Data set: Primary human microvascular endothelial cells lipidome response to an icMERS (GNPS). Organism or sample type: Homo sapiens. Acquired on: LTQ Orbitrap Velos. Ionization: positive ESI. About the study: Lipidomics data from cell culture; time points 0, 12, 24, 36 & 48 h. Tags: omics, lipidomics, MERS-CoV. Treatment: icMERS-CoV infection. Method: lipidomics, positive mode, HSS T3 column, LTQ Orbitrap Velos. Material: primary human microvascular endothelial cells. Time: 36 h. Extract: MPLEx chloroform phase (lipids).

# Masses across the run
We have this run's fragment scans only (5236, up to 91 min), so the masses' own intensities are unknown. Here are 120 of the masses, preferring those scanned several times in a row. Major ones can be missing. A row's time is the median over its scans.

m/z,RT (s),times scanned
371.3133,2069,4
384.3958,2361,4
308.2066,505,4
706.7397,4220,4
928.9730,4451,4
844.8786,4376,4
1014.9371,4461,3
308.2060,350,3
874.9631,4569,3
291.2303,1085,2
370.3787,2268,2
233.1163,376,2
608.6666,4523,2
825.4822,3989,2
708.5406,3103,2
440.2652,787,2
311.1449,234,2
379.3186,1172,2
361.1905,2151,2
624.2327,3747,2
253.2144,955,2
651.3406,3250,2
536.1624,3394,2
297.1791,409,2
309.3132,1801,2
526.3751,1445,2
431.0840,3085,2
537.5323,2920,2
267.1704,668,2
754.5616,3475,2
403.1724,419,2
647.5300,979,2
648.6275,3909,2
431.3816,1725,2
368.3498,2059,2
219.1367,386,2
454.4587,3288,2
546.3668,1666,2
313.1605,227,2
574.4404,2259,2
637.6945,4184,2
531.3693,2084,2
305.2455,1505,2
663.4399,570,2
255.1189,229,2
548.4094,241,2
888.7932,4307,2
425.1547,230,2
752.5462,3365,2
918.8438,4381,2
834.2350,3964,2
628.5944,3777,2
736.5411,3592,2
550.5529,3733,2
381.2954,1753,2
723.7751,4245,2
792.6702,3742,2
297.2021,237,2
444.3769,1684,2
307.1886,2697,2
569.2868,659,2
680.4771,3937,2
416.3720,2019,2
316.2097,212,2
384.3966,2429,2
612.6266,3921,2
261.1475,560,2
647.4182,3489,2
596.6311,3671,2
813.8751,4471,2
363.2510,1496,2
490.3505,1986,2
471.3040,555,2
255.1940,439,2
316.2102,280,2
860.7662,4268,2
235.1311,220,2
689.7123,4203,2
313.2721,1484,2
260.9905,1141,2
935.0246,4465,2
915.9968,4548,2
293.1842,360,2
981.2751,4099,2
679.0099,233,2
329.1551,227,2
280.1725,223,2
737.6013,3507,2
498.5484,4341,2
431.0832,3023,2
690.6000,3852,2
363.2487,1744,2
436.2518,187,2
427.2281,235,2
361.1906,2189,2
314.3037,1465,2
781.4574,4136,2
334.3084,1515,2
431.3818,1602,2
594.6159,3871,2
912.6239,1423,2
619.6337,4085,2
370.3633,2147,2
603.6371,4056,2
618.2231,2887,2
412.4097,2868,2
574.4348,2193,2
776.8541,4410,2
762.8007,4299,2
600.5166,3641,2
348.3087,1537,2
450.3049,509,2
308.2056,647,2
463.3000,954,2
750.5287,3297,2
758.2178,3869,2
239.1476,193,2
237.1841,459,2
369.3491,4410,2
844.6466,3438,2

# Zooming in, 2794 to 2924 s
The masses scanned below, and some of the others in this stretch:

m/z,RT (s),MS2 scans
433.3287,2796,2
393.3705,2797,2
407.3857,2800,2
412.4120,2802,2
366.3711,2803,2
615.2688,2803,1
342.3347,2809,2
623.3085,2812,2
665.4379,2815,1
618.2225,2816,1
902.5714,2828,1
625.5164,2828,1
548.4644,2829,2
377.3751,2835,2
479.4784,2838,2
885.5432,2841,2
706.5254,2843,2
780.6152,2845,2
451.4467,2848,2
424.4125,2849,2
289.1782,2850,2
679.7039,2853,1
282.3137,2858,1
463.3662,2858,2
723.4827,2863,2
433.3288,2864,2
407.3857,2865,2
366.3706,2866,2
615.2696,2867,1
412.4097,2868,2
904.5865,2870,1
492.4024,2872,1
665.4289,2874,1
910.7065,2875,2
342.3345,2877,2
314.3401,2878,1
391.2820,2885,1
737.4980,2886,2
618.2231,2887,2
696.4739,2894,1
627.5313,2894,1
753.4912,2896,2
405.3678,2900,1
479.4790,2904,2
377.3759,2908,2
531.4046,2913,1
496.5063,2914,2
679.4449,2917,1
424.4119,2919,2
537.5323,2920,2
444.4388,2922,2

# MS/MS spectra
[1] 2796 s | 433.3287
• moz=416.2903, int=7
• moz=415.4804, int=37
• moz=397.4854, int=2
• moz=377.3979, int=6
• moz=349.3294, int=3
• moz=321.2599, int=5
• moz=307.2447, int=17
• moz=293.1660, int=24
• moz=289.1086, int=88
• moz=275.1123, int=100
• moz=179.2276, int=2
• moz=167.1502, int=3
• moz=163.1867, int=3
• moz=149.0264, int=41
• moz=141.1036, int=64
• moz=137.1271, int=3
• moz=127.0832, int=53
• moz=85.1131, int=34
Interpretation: The ion is C27H45O4+. This scan alone may not settle the call. Some main peaks are unassigned, so the spectrum may be mixed.

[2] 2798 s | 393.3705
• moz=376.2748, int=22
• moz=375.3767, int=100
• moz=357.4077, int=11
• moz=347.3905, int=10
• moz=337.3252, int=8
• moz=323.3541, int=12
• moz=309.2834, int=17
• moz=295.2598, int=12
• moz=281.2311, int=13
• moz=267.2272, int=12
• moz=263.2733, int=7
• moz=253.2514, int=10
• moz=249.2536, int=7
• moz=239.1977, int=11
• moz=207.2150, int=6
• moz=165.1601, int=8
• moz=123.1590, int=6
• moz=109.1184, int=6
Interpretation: Ion formula probably C26H49O2+. This scan alone may not settle the call. Some main peaks are unassigned, so the spectrum may be mixed.

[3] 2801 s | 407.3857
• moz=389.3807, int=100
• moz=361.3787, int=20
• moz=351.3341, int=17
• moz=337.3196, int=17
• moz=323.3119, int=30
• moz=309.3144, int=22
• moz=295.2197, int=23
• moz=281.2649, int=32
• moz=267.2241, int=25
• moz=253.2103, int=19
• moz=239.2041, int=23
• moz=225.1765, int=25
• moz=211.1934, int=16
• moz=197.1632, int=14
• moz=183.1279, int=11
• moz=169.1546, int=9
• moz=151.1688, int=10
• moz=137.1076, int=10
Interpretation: The ion is C27H51O2+. This scan alone may not settle the call. Some main peaks are unassigned, so the spectrum may be mixed.

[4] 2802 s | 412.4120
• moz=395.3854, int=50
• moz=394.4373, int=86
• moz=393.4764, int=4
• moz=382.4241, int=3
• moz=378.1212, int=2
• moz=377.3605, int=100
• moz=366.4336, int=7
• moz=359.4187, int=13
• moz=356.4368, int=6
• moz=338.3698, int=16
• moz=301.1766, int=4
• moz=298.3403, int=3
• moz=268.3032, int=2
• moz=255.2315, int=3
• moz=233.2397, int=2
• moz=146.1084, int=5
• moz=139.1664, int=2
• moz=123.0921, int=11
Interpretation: Ion formula probably C26H54NO2+. This scan alone may not settle the call. Some main peaks are unassigned, so the spectrum may be mixed.

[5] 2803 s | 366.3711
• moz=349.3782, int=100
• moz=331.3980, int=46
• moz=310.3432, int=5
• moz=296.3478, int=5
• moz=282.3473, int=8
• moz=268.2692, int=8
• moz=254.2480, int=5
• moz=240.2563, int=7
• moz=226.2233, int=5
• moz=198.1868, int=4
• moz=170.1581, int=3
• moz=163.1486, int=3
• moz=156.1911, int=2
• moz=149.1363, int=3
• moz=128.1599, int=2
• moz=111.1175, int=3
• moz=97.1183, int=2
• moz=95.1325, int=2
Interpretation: The ion is C24H48NO+. This scan alone may not settle the call. Some main peaks are unassigned, so the spectrum may be mixed.

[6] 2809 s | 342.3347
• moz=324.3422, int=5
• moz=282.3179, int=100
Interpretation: The ion is C21H44NO2+.

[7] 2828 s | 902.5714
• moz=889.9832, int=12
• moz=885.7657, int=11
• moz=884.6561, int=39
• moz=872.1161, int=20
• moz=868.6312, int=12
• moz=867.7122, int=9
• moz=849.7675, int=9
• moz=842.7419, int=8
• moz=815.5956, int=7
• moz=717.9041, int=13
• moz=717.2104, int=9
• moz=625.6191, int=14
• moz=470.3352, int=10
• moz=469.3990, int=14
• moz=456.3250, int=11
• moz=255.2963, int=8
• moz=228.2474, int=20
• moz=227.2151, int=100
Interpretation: Ion formula probably C47H85NO13P+. Another ion of the same compound would help confirm this. Some main peaks are unassigned, so the spectrum may be mixed.

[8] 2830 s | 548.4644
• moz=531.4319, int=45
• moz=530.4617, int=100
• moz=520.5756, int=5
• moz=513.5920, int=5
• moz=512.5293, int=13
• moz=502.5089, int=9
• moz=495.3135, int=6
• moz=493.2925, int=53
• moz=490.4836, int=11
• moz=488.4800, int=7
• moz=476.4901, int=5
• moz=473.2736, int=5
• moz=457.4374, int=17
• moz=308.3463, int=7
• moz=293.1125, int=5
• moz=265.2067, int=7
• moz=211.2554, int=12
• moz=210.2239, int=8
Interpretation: Ion formula probably C34H62NO4+.

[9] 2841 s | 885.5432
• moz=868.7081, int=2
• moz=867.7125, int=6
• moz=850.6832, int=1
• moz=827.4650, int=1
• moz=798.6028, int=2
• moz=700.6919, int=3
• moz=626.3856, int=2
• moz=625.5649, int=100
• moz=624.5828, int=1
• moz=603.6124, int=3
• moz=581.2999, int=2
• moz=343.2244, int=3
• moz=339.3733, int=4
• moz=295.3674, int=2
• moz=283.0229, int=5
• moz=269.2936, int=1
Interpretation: Ion C47H82O13P+, likely [M+H]+ of C47H81O13P; structure open. (p = 0.89) Likely class: Glycerophospholipids. This scan alone may not settle the call.

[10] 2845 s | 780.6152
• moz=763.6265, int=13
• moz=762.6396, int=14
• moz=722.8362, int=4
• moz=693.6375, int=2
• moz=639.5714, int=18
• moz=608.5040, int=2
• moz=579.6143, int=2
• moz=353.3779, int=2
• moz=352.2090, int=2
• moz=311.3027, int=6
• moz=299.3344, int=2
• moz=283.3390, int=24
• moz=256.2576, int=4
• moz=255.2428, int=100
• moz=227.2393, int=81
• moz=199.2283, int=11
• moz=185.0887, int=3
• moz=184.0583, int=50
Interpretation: The ion is C42H86NO11+. This scan alone may not settle the call. Some main peaks are unassigned, so the spectrum may be mixed.

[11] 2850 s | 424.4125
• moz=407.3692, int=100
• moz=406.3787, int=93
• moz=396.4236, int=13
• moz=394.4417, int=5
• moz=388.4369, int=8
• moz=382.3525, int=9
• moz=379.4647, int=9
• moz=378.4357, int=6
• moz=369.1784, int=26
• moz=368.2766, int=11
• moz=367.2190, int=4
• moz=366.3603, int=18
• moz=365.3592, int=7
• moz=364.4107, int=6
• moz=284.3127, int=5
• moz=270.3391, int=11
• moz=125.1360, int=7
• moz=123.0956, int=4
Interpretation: Ion formula probably C27H54NO2+. This scan alone may not settle the call.

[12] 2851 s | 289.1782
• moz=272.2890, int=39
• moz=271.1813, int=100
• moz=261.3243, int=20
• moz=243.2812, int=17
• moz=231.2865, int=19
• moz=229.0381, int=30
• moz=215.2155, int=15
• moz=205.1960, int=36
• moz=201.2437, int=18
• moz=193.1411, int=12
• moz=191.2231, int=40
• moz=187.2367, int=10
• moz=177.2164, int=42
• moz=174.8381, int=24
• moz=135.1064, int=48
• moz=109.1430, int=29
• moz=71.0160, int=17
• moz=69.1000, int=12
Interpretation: Ion formula probably C18H25O3+. This scan alone may not settle the call. Some main peaks are unassigned, so the spectrum may be mixed.

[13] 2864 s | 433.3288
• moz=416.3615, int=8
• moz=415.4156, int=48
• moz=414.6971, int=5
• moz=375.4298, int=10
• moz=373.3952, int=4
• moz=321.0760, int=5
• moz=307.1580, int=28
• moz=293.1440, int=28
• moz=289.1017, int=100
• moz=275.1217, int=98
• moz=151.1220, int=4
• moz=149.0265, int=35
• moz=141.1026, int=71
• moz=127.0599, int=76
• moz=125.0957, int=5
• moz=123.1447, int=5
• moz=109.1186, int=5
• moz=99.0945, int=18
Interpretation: The ion is C27H45O4+. This scan alone may not settle the call. Some main peaks are unassigned, so the spectrum may be mixed.

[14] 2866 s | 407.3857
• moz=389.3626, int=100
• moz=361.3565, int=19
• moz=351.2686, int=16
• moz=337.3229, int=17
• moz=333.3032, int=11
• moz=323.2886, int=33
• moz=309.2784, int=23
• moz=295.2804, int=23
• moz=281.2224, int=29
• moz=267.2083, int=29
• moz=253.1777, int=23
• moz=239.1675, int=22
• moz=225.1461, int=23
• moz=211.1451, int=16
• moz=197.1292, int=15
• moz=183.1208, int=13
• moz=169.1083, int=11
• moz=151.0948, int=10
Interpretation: The ion is C27H51O2+. This scan alone may not settle the call. Some main peaks are unassigned, so the spectrum may be mixed.

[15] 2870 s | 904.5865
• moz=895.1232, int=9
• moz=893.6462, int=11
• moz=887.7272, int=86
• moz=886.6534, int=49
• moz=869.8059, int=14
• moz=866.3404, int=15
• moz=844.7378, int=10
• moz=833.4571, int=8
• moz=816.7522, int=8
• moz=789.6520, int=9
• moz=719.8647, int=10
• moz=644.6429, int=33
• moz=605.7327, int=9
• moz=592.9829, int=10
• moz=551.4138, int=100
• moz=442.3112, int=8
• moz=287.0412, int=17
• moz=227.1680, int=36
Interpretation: Ion formula probably C47H87NO13P+.

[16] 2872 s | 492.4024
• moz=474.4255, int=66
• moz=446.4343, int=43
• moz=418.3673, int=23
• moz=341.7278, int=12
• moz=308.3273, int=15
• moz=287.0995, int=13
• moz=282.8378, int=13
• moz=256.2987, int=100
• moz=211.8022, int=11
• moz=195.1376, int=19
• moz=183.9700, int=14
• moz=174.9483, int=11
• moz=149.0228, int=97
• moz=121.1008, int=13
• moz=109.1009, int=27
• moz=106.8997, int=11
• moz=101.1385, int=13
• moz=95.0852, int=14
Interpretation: Ion formula probably C30H54NO4+. This spectrum alone may not be enough to confirm it. (p = 0.62).
Assigned peaks:
- 95.0852 C7H11+
- 109.1009 C8H13+
- 121.1008 C9H13+
- 149.0228 C8H5O3+
- 195.1376 C12H19O2+
- 256.2987 C17H38N+
- 418.3673 C27H48NO2+

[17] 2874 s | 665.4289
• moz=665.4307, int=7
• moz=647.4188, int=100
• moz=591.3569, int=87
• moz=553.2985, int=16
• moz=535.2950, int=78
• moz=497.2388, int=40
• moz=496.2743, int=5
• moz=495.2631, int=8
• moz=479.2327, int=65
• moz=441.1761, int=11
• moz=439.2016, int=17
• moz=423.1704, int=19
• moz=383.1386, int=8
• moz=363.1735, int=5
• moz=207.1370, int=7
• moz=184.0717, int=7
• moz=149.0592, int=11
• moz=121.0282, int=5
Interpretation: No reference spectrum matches. Candidate ion formulas, none certain: C43H57N2O4+, score 0.45. Precursor loses H2O to 647.4188.

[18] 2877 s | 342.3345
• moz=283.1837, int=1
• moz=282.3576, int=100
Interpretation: Ion formula probably C21H44NO2+. This scan alone may not settle the call. Some main peaks are unassigned, so the spectrum may be mixed.

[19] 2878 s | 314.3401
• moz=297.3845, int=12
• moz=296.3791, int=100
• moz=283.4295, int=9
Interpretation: Ion formula probably C20H44NO+. This scan alone may not settle the call.

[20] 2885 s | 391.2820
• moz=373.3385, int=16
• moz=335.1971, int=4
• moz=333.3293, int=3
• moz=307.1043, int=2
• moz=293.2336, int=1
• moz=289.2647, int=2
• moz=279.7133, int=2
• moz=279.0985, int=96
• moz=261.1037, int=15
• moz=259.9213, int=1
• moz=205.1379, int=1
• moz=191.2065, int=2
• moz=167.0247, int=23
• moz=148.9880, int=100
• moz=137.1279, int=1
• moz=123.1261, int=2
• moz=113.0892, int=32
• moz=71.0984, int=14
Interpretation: Ion formula probably C24H39O4+. This scan alone may not settle the call. Some main peaks are unassigned, so the spectrum may be mixed.

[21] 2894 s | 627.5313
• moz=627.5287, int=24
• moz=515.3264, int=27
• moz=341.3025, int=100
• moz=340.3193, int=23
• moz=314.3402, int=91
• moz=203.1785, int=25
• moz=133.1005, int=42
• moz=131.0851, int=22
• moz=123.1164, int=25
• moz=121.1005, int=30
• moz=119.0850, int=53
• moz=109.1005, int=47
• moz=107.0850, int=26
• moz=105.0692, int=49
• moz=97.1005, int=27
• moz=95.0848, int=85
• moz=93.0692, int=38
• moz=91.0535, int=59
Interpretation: Ion C41H71O4+, likely [M+H-H2O]+ of C41H72O5; structure open. (p = 0.88). Likely class: Glycerolipids.
Assigned peaks:
- 91.0535 C7H7+
- 93.0692 C7H9+
- 95.0848 C7H11+
- 97.1005 C7H13+
- 105.0692 C8H9+
- 107.0850 C8H11+
- 109.1005 C8H13+
- 119.0850 C9H11+
- 121.1005 C9H13+
- 123.1164 C9H15+
- 131.0851 C10H11+
- 133.1005 C10H13+
- 203.1785 C15H23+
- 341.3025 C21H41O3+
- 627.5287 precursor

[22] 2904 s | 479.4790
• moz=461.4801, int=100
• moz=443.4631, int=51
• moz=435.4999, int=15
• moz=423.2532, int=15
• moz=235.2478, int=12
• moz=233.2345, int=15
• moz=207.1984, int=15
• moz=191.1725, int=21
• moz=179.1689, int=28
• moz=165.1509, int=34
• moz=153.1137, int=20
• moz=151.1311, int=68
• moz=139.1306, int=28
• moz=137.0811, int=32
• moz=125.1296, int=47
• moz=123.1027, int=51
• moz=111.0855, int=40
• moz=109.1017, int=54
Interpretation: Ion formula probably C32H63O2+. This scan alone may not settle the call. Some main peaks are unassigned, so the spectrum may be mixed.

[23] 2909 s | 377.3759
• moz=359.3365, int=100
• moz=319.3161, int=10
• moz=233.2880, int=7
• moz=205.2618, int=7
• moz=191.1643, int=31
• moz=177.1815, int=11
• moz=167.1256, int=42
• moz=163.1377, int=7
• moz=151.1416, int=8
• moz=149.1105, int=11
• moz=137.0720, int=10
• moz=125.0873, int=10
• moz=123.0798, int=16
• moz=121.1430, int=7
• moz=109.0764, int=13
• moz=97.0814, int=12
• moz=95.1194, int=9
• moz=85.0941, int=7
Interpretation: Ion formula probably C26H49O+. This scan alone may not settle the call. Some main peaks are unassigned, so the spectrum may be mixed.

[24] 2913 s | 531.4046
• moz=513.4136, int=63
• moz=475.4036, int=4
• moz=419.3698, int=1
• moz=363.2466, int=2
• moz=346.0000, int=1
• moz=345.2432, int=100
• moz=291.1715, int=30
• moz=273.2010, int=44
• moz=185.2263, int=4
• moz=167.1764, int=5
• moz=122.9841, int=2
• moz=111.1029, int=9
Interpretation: Ion formula probably C30H59O5S+. This scan alone may not settle the call.

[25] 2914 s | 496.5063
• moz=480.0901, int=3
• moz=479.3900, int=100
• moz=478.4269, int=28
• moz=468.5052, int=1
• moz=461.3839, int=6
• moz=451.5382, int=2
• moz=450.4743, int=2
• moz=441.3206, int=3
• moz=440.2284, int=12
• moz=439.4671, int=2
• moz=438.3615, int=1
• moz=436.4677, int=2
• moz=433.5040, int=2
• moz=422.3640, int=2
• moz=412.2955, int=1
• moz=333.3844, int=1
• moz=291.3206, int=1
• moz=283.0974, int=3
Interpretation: Ion formula probably C32H66NO2+. This scan alone may not settle the call. Some main peaks are unassigned, so the spectrum may be mixed.

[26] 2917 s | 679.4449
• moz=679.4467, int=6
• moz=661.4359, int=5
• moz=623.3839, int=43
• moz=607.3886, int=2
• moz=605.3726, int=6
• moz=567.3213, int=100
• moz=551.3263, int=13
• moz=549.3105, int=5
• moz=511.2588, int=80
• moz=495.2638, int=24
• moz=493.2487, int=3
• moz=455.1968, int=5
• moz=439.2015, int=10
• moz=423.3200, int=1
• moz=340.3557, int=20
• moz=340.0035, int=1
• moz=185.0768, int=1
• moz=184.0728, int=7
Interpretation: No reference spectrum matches. Candidate ion formulas, none certain: C32H63N4O11+, score 0.08. Precursor loses C4H8 to 623.3839.

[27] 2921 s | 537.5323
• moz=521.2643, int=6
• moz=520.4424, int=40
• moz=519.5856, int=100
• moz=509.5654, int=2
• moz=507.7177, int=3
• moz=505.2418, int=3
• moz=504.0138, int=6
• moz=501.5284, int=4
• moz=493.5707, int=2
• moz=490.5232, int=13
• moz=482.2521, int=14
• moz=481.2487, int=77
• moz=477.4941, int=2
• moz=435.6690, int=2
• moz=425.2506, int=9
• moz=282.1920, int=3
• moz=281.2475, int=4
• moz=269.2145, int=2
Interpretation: Ion formula probably C34H69N2O2+. This scan alone may not settle the call.

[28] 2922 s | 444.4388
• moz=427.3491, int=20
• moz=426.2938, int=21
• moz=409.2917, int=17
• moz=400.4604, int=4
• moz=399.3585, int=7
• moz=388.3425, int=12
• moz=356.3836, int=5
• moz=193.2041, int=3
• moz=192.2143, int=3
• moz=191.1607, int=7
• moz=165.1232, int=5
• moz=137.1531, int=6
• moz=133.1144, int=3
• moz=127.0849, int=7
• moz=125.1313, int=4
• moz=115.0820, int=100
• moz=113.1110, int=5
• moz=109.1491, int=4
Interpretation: Ion formula probably C27H58NO3+. This scan alone may not settle the call. Some main peaks are unassigned, so the spectrum may be mixed.

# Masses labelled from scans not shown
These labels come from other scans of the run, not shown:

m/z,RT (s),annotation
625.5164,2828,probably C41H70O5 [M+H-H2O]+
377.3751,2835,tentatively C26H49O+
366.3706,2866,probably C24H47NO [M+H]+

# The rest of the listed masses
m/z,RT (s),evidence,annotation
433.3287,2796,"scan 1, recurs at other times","probably C27H45O4+ (the spectrum may be mixed) (perhaps background, or a peak's tail)"
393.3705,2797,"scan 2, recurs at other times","tentatively C26H49O2+ (the spectrum may be mixed) (perhaps background, or a peak's tail)"
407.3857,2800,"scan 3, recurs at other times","probably C27H51O2+ (the spectrum may be mixed) (perhaps background, or a peak's tail)"
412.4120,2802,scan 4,tentatively C26H54NO2+ (the spectrum may be mixed)
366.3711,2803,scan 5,probably C24H48NO+ (the spectrum may be mixed)
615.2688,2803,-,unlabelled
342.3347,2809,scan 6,probably C21H44NO2+
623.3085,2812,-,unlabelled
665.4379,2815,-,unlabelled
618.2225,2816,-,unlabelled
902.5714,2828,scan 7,tentatively C47H85NO13P+ (the spectrum may be mixed)
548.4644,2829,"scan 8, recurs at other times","tentatively C34H62NO4+ (perhaps background, or a peak's tail)"
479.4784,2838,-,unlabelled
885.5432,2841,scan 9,probably C47H81O13P [M+H]+
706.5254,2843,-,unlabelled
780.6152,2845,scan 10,probably C42H86NO11+ (the spectrum may be mixed)
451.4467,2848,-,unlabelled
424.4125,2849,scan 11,tentatively C27H54NO2+
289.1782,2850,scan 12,tentatively C18H25O3+ (the spectrum may be mixed)
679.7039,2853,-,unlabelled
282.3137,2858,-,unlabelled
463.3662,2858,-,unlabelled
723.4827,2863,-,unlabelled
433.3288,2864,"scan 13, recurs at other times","probably C27H45O4+ (the spectrum may be mixed) (perhaps background, or a peak's tail)"
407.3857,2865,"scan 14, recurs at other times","probably C27H51O2+ (the spectrum may be mixed) (perhaps background, or a peak's tail)"
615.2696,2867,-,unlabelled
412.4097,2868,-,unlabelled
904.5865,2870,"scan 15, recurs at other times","tentatively C47H87NO13P+ (perhaps background, or a peak's tail)"
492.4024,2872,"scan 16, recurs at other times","tentatively C30H54NO4+ (perhaps background, or a peak's tail)"
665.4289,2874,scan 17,unlabelled
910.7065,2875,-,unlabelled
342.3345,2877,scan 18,tentatively C21H44NO2+ (the spectrum may be mixed)
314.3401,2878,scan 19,tentatively C20H44NO+
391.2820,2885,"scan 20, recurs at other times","tentatively C24H39O4+ (the spectrum may be mixed) (perhaps background, or a peak's tail)"
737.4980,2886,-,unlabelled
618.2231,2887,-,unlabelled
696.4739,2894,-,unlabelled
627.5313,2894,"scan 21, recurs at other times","probably C41H72O5 [M+H-H2O]+ (perhaps background, or a peak's tail)"
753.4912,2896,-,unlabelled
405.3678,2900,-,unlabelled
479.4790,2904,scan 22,tentatively C32H63O2+ (the spectrum may be mixed)
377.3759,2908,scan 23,tentatively C26H49O+ (the spectrum may be mixed)
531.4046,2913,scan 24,tentatively C30H59O5S+
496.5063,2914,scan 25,tentatively C32H66NO2+ (the spectrum may be mixed)
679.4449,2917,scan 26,unlabelled
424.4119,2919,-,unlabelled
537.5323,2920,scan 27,tentatively C34H69N2O2+
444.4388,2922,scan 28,tentatively C27H58NO3+ (the spectrum may be mixed)